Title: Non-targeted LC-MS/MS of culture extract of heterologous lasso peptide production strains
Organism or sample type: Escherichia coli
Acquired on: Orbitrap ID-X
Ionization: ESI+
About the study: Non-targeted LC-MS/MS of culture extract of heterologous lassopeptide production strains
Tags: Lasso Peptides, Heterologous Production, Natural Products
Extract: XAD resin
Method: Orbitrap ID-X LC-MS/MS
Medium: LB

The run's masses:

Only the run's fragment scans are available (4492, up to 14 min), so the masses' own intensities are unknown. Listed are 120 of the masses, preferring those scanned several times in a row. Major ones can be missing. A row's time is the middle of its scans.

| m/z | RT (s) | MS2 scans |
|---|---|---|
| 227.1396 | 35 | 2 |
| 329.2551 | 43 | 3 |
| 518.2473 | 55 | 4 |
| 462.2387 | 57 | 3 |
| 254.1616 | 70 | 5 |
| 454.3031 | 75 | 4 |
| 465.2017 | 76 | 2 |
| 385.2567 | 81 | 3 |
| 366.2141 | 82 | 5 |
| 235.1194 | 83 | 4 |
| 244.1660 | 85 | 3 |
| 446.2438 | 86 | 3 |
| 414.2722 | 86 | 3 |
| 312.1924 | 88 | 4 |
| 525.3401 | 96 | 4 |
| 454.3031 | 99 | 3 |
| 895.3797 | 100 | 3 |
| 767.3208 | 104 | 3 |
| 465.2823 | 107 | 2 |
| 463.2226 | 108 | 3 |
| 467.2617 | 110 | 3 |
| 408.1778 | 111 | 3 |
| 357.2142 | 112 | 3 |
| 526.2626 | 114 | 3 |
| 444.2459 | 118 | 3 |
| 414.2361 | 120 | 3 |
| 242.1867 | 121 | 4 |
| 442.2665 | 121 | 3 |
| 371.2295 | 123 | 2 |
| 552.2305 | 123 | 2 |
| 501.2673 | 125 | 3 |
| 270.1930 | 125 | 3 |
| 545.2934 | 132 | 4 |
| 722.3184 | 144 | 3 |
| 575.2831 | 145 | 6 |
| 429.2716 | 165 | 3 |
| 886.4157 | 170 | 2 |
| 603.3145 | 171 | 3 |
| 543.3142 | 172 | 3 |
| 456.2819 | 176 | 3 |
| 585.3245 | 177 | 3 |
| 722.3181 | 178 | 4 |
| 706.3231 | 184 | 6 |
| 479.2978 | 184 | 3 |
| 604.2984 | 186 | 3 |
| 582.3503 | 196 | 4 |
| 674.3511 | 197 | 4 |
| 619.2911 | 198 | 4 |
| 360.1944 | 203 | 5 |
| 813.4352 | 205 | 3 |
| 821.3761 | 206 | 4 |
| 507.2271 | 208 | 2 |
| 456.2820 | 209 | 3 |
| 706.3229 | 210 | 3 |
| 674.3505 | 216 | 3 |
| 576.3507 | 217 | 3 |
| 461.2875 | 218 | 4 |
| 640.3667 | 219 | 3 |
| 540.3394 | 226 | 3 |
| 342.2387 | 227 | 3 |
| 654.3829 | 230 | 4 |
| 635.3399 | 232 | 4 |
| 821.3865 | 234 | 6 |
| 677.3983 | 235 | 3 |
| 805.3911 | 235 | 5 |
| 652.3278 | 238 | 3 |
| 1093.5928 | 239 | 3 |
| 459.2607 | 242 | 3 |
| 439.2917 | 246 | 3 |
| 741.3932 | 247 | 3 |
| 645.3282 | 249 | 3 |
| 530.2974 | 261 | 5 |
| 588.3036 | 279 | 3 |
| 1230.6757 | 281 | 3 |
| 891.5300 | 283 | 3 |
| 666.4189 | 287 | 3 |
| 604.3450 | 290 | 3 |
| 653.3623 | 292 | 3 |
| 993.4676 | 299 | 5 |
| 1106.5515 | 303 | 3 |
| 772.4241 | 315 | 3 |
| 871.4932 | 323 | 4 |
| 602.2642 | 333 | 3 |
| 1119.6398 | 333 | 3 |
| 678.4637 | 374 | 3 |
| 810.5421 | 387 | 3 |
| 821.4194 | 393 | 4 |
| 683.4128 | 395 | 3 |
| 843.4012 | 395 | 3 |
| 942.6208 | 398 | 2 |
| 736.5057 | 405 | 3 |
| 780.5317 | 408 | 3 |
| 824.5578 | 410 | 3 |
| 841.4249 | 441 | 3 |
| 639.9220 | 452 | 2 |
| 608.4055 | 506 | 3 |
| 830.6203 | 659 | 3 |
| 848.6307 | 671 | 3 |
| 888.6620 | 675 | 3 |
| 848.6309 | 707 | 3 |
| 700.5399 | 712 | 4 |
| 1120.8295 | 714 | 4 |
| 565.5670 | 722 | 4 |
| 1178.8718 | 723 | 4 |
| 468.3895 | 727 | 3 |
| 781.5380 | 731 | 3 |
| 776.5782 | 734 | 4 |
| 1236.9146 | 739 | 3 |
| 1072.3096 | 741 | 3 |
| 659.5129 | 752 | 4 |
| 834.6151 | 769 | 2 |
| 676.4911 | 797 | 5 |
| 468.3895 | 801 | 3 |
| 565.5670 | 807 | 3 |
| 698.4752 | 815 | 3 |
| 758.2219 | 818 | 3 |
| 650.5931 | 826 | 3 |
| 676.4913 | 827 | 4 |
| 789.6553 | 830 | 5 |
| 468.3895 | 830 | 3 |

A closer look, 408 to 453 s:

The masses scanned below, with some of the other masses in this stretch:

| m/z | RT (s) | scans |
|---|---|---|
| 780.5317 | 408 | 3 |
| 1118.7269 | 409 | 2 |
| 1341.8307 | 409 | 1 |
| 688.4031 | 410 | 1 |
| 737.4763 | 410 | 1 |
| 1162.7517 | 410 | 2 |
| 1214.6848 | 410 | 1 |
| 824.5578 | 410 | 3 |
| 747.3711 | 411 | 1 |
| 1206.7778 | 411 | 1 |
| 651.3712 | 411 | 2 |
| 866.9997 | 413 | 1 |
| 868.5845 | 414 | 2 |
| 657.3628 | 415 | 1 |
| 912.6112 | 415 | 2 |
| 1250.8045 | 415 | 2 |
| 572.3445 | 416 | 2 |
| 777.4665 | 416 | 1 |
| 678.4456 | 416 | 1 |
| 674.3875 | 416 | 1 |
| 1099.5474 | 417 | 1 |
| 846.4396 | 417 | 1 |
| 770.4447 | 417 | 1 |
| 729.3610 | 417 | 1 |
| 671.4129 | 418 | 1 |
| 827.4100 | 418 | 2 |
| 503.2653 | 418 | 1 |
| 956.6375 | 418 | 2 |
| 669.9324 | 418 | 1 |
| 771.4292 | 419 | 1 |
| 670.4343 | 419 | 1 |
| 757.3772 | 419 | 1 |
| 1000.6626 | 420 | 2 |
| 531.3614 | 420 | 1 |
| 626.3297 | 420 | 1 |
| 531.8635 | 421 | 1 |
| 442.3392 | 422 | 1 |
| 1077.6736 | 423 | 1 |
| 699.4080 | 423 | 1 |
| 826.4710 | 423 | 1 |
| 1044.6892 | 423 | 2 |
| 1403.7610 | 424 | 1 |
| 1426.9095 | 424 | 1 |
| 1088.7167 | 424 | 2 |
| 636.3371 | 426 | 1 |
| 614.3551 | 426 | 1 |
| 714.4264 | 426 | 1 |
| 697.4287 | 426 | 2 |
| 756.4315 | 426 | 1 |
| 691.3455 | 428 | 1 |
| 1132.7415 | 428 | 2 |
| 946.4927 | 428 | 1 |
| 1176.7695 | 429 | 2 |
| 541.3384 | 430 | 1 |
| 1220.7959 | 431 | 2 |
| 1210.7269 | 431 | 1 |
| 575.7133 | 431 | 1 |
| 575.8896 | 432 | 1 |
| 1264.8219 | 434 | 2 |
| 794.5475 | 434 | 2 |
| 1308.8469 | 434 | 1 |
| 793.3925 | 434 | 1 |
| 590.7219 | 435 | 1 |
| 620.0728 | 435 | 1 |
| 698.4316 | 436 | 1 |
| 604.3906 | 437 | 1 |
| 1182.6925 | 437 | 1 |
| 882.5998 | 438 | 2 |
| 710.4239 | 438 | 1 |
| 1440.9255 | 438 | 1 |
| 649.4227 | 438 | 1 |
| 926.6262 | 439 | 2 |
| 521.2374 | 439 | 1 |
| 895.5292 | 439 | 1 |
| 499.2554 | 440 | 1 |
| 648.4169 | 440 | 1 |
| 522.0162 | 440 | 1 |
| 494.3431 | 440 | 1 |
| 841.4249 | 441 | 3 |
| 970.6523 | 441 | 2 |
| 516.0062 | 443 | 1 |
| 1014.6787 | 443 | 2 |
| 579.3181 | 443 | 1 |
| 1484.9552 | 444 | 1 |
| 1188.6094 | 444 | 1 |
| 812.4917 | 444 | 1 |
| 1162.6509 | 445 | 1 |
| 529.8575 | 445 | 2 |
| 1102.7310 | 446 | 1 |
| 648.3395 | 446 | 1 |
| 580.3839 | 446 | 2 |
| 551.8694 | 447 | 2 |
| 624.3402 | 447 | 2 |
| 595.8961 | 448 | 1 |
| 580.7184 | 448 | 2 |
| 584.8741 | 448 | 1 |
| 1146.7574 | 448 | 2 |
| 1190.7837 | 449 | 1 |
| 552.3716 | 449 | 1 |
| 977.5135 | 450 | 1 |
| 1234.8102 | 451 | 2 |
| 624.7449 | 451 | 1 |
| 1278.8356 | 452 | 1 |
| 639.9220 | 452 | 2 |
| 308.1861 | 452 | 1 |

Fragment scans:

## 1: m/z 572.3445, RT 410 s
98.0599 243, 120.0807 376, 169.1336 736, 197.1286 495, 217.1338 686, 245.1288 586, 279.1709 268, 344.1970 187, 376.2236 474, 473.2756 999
Assigned product ions: 473.2756 C25H37N4O5+, 245.1288 C14H17N2O2+, 217.1338 C13H17N2O+, 169.1336 C9H17N2O+. Tentatively CC(C)CC(NC(=O)C(Cc1ccccc1)NC(=O)C1CCCN1C(=O)C1CCCN1C(=O)C(N)C(C)C)C(=O)O or a related isomer (C30H45N5O6, [M+H]+).

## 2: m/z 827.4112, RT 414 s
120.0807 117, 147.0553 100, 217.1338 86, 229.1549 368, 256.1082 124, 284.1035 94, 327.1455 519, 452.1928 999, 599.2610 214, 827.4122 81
C43H55N8O9+; most likely C43H54N8O9 as [M+H]+. No structure assigned.

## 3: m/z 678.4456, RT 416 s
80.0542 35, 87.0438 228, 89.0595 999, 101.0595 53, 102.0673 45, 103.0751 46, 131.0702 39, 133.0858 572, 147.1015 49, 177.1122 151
Low-mass fragments fit 133.0858 C6H13O3+, 101.0595 C5H9O2+, 89.0595 C4H9O2+, 87.0438 C4H7O2+. Formula: undetermined. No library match. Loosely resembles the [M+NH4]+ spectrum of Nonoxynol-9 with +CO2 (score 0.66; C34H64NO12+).

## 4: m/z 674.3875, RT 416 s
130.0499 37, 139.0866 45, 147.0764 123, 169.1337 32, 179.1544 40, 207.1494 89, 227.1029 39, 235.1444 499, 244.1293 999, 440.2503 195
Low-mass fragments fit 147.0764 C5H11N2O3+. Candidate ion formulas, none certain: C32H56N3O12+, score 0.10. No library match.

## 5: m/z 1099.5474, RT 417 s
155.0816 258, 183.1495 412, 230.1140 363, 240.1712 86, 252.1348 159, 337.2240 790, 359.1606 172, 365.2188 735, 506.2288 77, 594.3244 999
Low-mass fragments fit 155.0816 C7H11N2O2+. Formula: undetermined. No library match.

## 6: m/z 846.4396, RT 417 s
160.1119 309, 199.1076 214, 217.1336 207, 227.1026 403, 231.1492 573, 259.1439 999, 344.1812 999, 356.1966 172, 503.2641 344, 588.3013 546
Low-mass fragments fit 160.1119 C11H14N+. Formula: undetermined. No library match.

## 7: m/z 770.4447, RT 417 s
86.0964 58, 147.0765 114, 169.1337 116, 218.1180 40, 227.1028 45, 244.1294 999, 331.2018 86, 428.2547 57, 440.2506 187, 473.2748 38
Low-mass fragments fit 169.1337 C9H17N2O+, 147.0765 C5H11N2O3+, 86.0964 C5H12N+. Formula: undetermined. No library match.

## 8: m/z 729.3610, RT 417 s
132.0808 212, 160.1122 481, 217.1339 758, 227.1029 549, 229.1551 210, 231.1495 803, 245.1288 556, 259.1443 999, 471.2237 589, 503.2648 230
Tentative composition C39H49N6O8+.

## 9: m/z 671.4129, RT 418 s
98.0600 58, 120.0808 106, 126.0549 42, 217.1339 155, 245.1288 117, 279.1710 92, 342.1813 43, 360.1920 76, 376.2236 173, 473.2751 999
Tentatively CC(C)CC(NC(=O)C(Cc1ccccc1)NC(=O)C1CCCN1C(=O)C1CCCN1C(=O)C(NC(=O)C(N)C(C)C)C(C)C)C(=O)O or a related isomer (C35H54N6O7, [M+H]+).
Ranked candidates for C35H54N6O7 [M+H]+:
CC(C)CC(NC(=O)C(Cc1ccccc1)NC(=O)C1CCCN1C(=O)C1CCCN1C(=O)C(NC(=O)C(N)C(C)C)C(C)C)C(=O)O: 0.29
CCC(C)C(NC(=O)C(Cc1ccccc1)NC(=O)C1CCCN1C(=O)C1CCCN1C(=O)C(NC(=O)C(N)C(C)C)C(C)C)C(=O)O (in silico): 0.03
not listed: 0.68

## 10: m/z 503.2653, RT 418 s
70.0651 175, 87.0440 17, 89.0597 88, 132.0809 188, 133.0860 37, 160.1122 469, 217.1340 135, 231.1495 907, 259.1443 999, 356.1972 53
Low-mass fragments fit 160.1122 C11H14N+, 132.0809 C9H10N+, 89.0597 C4H9O2+, 70.0651 C4H8N+. Formula: undetermined. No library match.

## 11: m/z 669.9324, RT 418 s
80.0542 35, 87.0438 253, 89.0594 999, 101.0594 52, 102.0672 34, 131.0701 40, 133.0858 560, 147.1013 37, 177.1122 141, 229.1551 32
Low-mass fragments fit 133.0858 C6H13O3+, 101.0594 C5H9O2+, 89.0594 C4H9O2+, 87.0438 C4H7O2+. Formula: undetermined. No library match.

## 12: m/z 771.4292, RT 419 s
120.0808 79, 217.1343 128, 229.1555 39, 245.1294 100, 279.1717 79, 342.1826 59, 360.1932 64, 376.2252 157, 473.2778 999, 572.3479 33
Assigned ions: 245.1294 C14H17N2O2+, 217.1343 C13H17N2O+, 120.0808 C8H10N+. Tentative composition C39H59N6O10+.

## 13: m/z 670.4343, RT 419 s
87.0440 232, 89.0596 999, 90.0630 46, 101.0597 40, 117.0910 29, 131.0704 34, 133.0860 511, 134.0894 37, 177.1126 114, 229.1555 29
Low-mass fragments fit 133.0860 C6H13O3+, 89.0596 C4H9O2+, 87.0440 C4H7O2+. Formula: undetermined. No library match.

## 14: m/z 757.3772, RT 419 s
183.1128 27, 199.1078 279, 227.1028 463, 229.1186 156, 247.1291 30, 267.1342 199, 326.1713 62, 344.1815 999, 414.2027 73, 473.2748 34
Tentative composition C37H53N6O11+. This scan alone may not settle the call.

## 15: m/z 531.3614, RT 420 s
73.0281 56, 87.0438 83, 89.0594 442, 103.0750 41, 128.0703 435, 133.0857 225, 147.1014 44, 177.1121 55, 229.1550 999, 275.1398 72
Low-mass fragments fit 133.0857 C6H13O3+, 128.0703 C6H10NO2+, 89.0594 C4H9O2+, 87.0438 C4H7O2+, 73.0281 C3H5O2+. Formula: undetermined. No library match.

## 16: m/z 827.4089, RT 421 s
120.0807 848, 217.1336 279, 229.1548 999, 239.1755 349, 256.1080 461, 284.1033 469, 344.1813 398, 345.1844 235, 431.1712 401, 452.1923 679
Tentative composition C43H55N8O9+.

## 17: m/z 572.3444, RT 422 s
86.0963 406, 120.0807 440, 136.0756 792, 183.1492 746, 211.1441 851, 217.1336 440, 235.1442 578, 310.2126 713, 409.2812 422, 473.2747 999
C30H46N5O6+; most likely C30H45N5O6 as [M+H]+. No structure assigned.

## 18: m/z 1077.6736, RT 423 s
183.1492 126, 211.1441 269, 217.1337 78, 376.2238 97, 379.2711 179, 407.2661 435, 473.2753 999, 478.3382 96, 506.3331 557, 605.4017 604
Formula: undetermined. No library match.

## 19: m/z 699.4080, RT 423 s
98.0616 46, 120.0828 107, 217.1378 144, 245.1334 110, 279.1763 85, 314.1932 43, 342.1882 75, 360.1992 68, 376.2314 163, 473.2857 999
C36H55N6O8+; most likely C36H54N6O8 as [M+H]+. No structure assigned. Class: Polypeptides. This scan alone may not settle the call.

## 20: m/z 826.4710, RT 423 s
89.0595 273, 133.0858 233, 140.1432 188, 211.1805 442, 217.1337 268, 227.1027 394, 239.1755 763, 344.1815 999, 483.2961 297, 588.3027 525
C42H64N7O10+; most likely C42H63N7O10 as [M+H]+. No structure assigned. Class: Carboxylic acids and derivatives.

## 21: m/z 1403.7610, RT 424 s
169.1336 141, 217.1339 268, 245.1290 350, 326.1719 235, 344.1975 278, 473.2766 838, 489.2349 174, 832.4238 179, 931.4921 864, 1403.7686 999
Low-mass fragments fit 169.1336 C9H17N2O+. Formula: undetermined. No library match.

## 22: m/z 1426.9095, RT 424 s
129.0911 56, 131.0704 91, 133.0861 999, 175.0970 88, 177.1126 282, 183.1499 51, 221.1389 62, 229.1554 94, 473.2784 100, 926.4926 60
Low-mass fragments fit 133.0861 C6H13O3+, 131.0704 C6H11O3+, 129.0911 C7H13O2+. Formula: undetermined. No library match.

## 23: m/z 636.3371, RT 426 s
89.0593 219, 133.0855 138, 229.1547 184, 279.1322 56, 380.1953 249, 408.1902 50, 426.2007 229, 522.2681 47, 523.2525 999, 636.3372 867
Tentative composition C32H47N5NaO7+.

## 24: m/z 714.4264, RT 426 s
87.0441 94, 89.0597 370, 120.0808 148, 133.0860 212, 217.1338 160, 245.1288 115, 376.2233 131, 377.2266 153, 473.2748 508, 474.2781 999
Low-mass fragments fit 133.0860 C6H13O3+, 120.0808 C8H10N+, 89.0597 C4H9O2+, 87.0441 C4H7O2+. Formula: undetermined. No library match.

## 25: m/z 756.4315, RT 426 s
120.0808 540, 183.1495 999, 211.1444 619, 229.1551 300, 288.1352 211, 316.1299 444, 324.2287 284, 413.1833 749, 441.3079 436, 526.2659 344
Fragment formulas: 211.1444 C11H19N2O2+, 183.1495 C10H19N2O+. Tentative composition C38H58N7O9+.

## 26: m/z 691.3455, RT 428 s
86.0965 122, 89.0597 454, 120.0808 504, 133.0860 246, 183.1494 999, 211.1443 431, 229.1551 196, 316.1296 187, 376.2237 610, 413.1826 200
Peaks explained: 376.2237 C20H30N3O4+, 211.1443 C11H19N2O2+, 183.1494 C10H19N2O+, 120.0808 C8H10N+. Tentative composition C36H47N6O8+.

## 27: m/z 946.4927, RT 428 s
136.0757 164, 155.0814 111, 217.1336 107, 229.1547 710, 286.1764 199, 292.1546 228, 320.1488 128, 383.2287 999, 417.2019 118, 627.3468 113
Low-mass fragments fit 155.0814 C7H11N2O2+, 136.0757 C8H10NO+. Formula: undetermined. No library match.

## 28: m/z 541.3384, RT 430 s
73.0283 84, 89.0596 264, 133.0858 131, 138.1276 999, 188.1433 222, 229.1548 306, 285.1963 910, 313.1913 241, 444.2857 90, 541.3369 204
Low-mass fragments fit 138.1276 C9H16N+, 133.0858 C6H13O3+, 89.0596 C4H9O2+, 73.0283 C3H5O2+. Formula: undetermined. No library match.

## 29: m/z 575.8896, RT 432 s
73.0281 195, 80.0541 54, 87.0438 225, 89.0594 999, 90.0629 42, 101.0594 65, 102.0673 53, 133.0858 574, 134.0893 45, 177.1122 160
Low-mass fragments fit 133.0858 C6H13O3+, 101.0594 C5H9O2+, 89.0594 C4H9O2+, 87.0438 C4H7O2+, 73.0281 C3H5O2+. Formula: undetermined. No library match.

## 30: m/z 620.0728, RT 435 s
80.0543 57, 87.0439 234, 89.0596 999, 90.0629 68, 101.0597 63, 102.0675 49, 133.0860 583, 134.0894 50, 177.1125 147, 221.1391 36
Low-mass fragments fit 133.0860 C6H13O3+, 101.0597 C5H9O2+, 89.0596 C4H9O2+, 87.0439 C4H7O2+. Candidate ion formulas, none certain: C22H22NO20+, score 0.39. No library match.

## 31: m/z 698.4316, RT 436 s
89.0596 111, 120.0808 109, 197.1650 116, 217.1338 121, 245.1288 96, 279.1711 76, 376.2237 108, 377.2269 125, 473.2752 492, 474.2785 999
Tentative composition C38H60N5O5S+.

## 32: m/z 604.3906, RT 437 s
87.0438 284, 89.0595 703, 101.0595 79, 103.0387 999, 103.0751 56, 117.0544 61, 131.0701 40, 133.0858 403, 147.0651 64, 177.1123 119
C27H58NO13+; most likely C27H54O13 as [M+NH4]+. No structure assigned. Class: Carboxylic acids and derivatives.
Ranked candidates for C27H54O13 [M+NH4]+:
COCCOCCOCCOCCOCCOCCOCCOCCOCCOCCOCC(=O)OC(C)(C)C: 0.10
not listed: 0.90

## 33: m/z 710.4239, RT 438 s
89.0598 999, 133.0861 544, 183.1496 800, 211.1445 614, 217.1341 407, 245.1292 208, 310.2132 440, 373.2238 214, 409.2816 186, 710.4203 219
Tentative composition C37H56N7O7+.

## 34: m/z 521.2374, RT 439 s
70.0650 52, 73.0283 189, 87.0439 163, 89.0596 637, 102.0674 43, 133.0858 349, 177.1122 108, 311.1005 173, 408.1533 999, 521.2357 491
C26H34N4NaO6+; most likely C26H34N4O6 as [M+Na]+. No structure assigned. This ion alone may not settle the call.

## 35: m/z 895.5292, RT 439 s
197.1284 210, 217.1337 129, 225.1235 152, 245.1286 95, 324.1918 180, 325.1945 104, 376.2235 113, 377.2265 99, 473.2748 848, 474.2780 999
Formula: undetermined. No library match.

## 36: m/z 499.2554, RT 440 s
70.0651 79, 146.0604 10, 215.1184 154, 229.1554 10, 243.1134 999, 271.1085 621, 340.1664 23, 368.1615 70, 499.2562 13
Comes out with scan 34, and together they fit one molecule, C26H34N4O6, as [M+Na]+ there and [M+H]+ here. So this ion is probably C26H35N4O6+.

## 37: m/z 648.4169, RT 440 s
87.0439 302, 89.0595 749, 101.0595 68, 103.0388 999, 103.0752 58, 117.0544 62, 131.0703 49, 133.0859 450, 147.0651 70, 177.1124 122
Assigned product ions: 103.0388 C4H7O3+, 89.0595 C4H9O2+. C29H62NO14+; most likely C29H58O14 as [M+NH4]+. No structure assigned. Class: Carboxylic acids and derivatives.
Ranked candidates for C29H58O14 [M+NH4]+:
COCCOCCOCCOCCOCCOCCOCCOCCOCCOCCOCCOCC(=O)OC(C)(C)C: 0.18
COC(=O)CCOCCOCCOCCOCCOCCOCCOCCOCCOCCOCCOCCOC(C)C: 0.10
not listed: 0.72

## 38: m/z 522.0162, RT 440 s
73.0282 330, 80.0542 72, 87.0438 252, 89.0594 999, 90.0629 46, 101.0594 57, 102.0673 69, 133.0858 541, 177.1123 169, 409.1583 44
Low-mass fragments fit 133.0858 C6H13O3+, 101.0594 C5H9O2+, 89.0594 C4H9O2+, 87.0438 C4H7O2+, 73.0282 C3H5O2+. Formula: undetermined. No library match.

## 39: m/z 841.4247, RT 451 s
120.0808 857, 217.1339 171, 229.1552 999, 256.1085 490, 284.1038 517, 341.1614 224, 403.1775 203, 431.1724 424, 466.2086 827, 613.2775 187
Tentative composition C44H57N8O9+.

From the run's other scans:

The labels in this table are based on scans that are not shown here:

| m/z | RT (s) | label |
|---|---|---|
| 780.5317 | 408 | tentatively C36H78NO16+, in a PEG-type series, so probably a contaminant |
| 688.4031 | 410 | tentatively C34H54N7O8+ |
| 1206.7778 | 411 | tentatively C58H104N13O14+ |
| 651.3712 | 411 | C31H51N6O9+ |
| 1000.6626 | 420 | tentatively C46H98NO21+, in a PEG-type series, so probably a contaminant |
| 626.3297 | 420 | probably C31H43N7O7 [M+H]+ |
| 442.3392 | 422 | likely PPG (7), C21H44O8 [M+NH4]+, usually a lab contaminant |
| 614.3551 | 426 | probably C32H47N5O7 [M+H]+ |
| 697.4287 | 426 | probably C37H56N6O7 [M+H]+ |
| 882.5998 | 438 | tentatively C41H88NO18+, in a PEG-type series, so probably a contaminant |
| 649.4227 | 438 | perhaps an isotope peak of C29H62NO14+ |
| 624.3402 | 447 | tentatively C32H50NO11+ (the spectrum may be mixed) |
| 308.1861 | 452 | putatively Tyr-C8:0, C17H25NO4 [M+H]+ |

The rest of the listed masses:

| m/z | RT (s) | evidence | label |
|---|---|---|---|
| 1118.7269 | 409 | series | probably an ethoxylated polymer, in a series 44.026 Da apart in neutral mass |
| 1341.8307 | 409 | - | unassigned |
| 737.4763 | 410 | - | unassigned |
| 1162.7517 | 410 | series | probably an ethoxylated polymer, in a series 44.026 Da apart in neutral mass |
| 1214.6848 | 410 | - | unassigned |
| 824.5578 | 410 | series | probably an ethoxylated polymer, in a series 44.026 Da apart in neutral mass |
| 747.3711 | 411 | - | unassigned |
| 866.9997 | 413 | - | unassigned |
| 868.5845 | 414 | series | probably an ethoxylated polymer, in a series 44.026 Da apart in neutral mass |
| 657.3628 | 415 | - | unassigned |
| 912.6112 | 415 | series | probably an ethoxylated polymer, in a series 44.026 Da apart in neutral mass |
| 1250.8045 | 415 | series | probably an ethoxylated polymer, in a series 44.026 Da apart in neutral mass |
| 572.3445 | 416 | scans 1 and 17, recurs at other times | tentatively CC(C)CC(NC(=O)C(Cc1ccccc1)NC(=O)C1CCCN1C(=O)C1CCCN1C(=O)C(N)C(C)C)C(=O)O or an isomer, C30H45N5O6 [M+H]+ (perhaps background, or a peak's tail) |
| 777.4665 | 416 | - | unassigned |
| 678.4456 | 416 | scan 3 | unassigned |
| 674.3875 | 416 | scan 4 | unassigned |
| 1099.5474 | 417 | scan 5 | unassigned |
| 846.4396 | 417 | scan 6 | unassigned |
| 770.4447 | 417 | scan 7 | unassigned |
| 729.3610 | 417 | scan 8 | tentatively C39H49N6O8+ |
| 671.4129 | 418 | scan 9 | tentatively CC(C)CC(NC(=O)C(Cc1ccccc1)NC(=O)C1CCCN1C(=O)C1CCCN1C(=O)C(NC(=O)C(N)C(C)C)C(C)C)C(=O)O or an isomer, C35H54N6O7 [M+H]+ |
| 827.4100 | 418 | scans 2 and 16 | probably C43H54N8O9 [M+H]+ |
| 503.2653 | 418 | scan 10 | unassigned |
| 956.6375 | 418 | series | probably an ethoxylated polymer, in a series 44.026 Da apart in neutral mass |
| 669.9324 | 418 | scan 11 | unassigned |
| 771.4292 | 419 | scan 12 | tentatively C39H59N6O10+ |
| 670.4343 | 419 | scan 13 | unassigned |
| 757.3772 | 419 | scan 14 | tentatively C37H53N6O11+ |
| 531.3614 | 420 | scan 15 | unassigned |
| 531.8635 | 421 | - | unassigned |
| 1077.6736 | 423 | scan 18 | unassigned |
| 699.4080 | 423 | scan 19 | probably C36H54N6O8 [M+H]+ |
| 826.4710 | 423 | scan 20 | probably C42H63N7O10 [M+H]+ |
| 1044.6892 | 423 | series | probably an ethoxylated polymer, in a series 44.026 Da apart in neutral mass |
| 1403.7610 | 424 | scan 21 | unassigned |
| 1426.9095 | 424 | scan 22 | unassigned |
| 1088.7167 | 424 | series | probably an ethoxylated polymer, in a series 44.026 Da apart in neutral mass |
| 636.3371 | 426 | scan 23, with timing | probably [M+Na]+ of the molecule that gives 614.3551 (C32H47N5O7) |
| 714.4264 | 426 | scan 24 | unassigned |
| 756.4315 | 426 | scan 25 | tentatively C38H58N7O9+ |
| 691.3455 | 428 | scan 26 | tentatively C36H47N6O8+ |
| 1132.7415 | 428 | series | probably an ethoxylated polymer, in a series 44.026 Da apart in neutral mass |
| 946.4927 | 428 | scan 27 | unassigned |
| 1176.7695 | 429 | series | probably an ethoxylated polymer, in a series 44.026 Da apart in neutral mass |
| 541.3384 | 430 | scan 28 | unassigned |
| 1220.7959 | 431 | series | probably an ethoxylated polymer, in a series 44.026 Da apart in neutral mass |
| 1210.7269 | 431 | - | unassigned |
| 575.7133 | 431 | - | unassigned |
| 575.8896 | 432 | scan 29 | unassigned |
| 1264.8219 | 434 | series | probably an ethoxylated polymer, in a series 44.026 Da apart in neutral mass |
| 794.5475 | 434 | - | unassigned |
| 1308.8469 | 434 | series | probably an ethoxylated polymer, in a series 44.026 Da apart in neutral mass |
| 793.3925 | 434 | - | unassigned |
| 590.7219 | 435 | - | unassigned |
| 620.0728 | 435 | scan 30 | unassigned |
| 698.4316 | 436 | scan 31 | tentatively C38H60N5O5S+ |
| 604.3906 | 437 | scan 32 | probably C27H54O13 [M+NH4]+ |
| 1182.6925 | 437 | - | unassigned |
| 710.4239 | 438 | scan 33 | tentatively C37H56N7O7+ |
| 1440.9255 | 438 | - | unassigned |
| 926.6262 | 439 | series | probably an ethoxylated polymer, in a series 44.026 Da apart in neutral mass |
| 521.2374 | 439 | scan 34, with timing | probably [M+Na]+ of the molecule that gives 499.2554 (C26H34N4O6) |
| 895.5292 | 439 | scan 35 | unassigned |
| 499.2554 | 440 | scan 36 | probably C26H34N4O6 [M+H]+ |
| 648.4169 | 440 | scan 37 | probably C29H58O14 [M+NH4]+ |
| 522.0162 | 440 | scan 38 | unassigned |
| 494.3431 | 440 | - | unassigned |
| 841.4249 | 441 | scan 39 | tentatively C44H57N8O9+ |
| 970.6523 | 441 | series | probably an ethoxylated polymer, in a series 44.026 Da apart in neutral mass |
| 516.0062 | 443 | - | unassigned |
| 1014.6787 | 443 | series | probably an ethoxylated polymer, in a series 44.026 Da apart in neutral mass |
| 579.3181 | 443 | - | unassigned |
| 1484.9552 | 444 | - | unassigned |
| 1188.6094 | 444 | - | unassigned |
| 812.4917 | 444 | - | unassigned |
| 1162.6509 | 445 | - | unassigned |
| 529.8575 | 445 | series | probably an ethoxylated polymer, in a series 44.026 Da apart in neutral mass |
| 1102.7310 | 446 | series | probably an ethoxylated polymer, in a series 44.026 Da apart in neutral mass |
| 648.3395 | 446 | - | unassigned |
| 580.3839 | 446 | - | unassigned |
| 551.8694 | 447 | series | probably an ethoxylated polymer, in a series 44.026 Da apart in neutral mass |
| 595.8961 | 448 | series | probably an ethoxylated polymer, in a series 44.026 Da apart in neutral mass |
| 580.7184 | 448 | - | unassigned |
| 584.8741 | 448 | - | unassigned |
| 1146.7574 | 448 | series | probably an ethoxylated polymer, in a series 44.026 Da apart in neutral mass |
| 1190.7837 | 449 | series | probably an ethoxylated polymer, in a series 44.026 Da apart in neutral mass |
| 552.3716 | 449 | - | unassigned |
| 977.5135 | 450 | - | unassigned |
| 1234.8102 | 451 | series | probably an ethoxylated polymer, in a series 44.026 Da apart in neutral mass |
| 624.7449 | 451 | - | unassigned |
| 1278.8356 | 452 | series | probably an ethoxylated polymer, in a series 44.026 Da apart in neutral mass |
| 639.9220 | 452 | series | probably an ethoxylated polymer, in a series 44.026 Da apart in neutral mass |

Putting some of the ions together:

- At 426 s, 2 masses probably come from one molecule, C32H47N5O7: 614.3551 [M+H]+ and 636.3371 [M+Na]+.
- At 440 s, 2 masses probably come from one molecule, C26H34N4O6: 499.2554 [M+H]+ and 521.2374 [M+Na]+.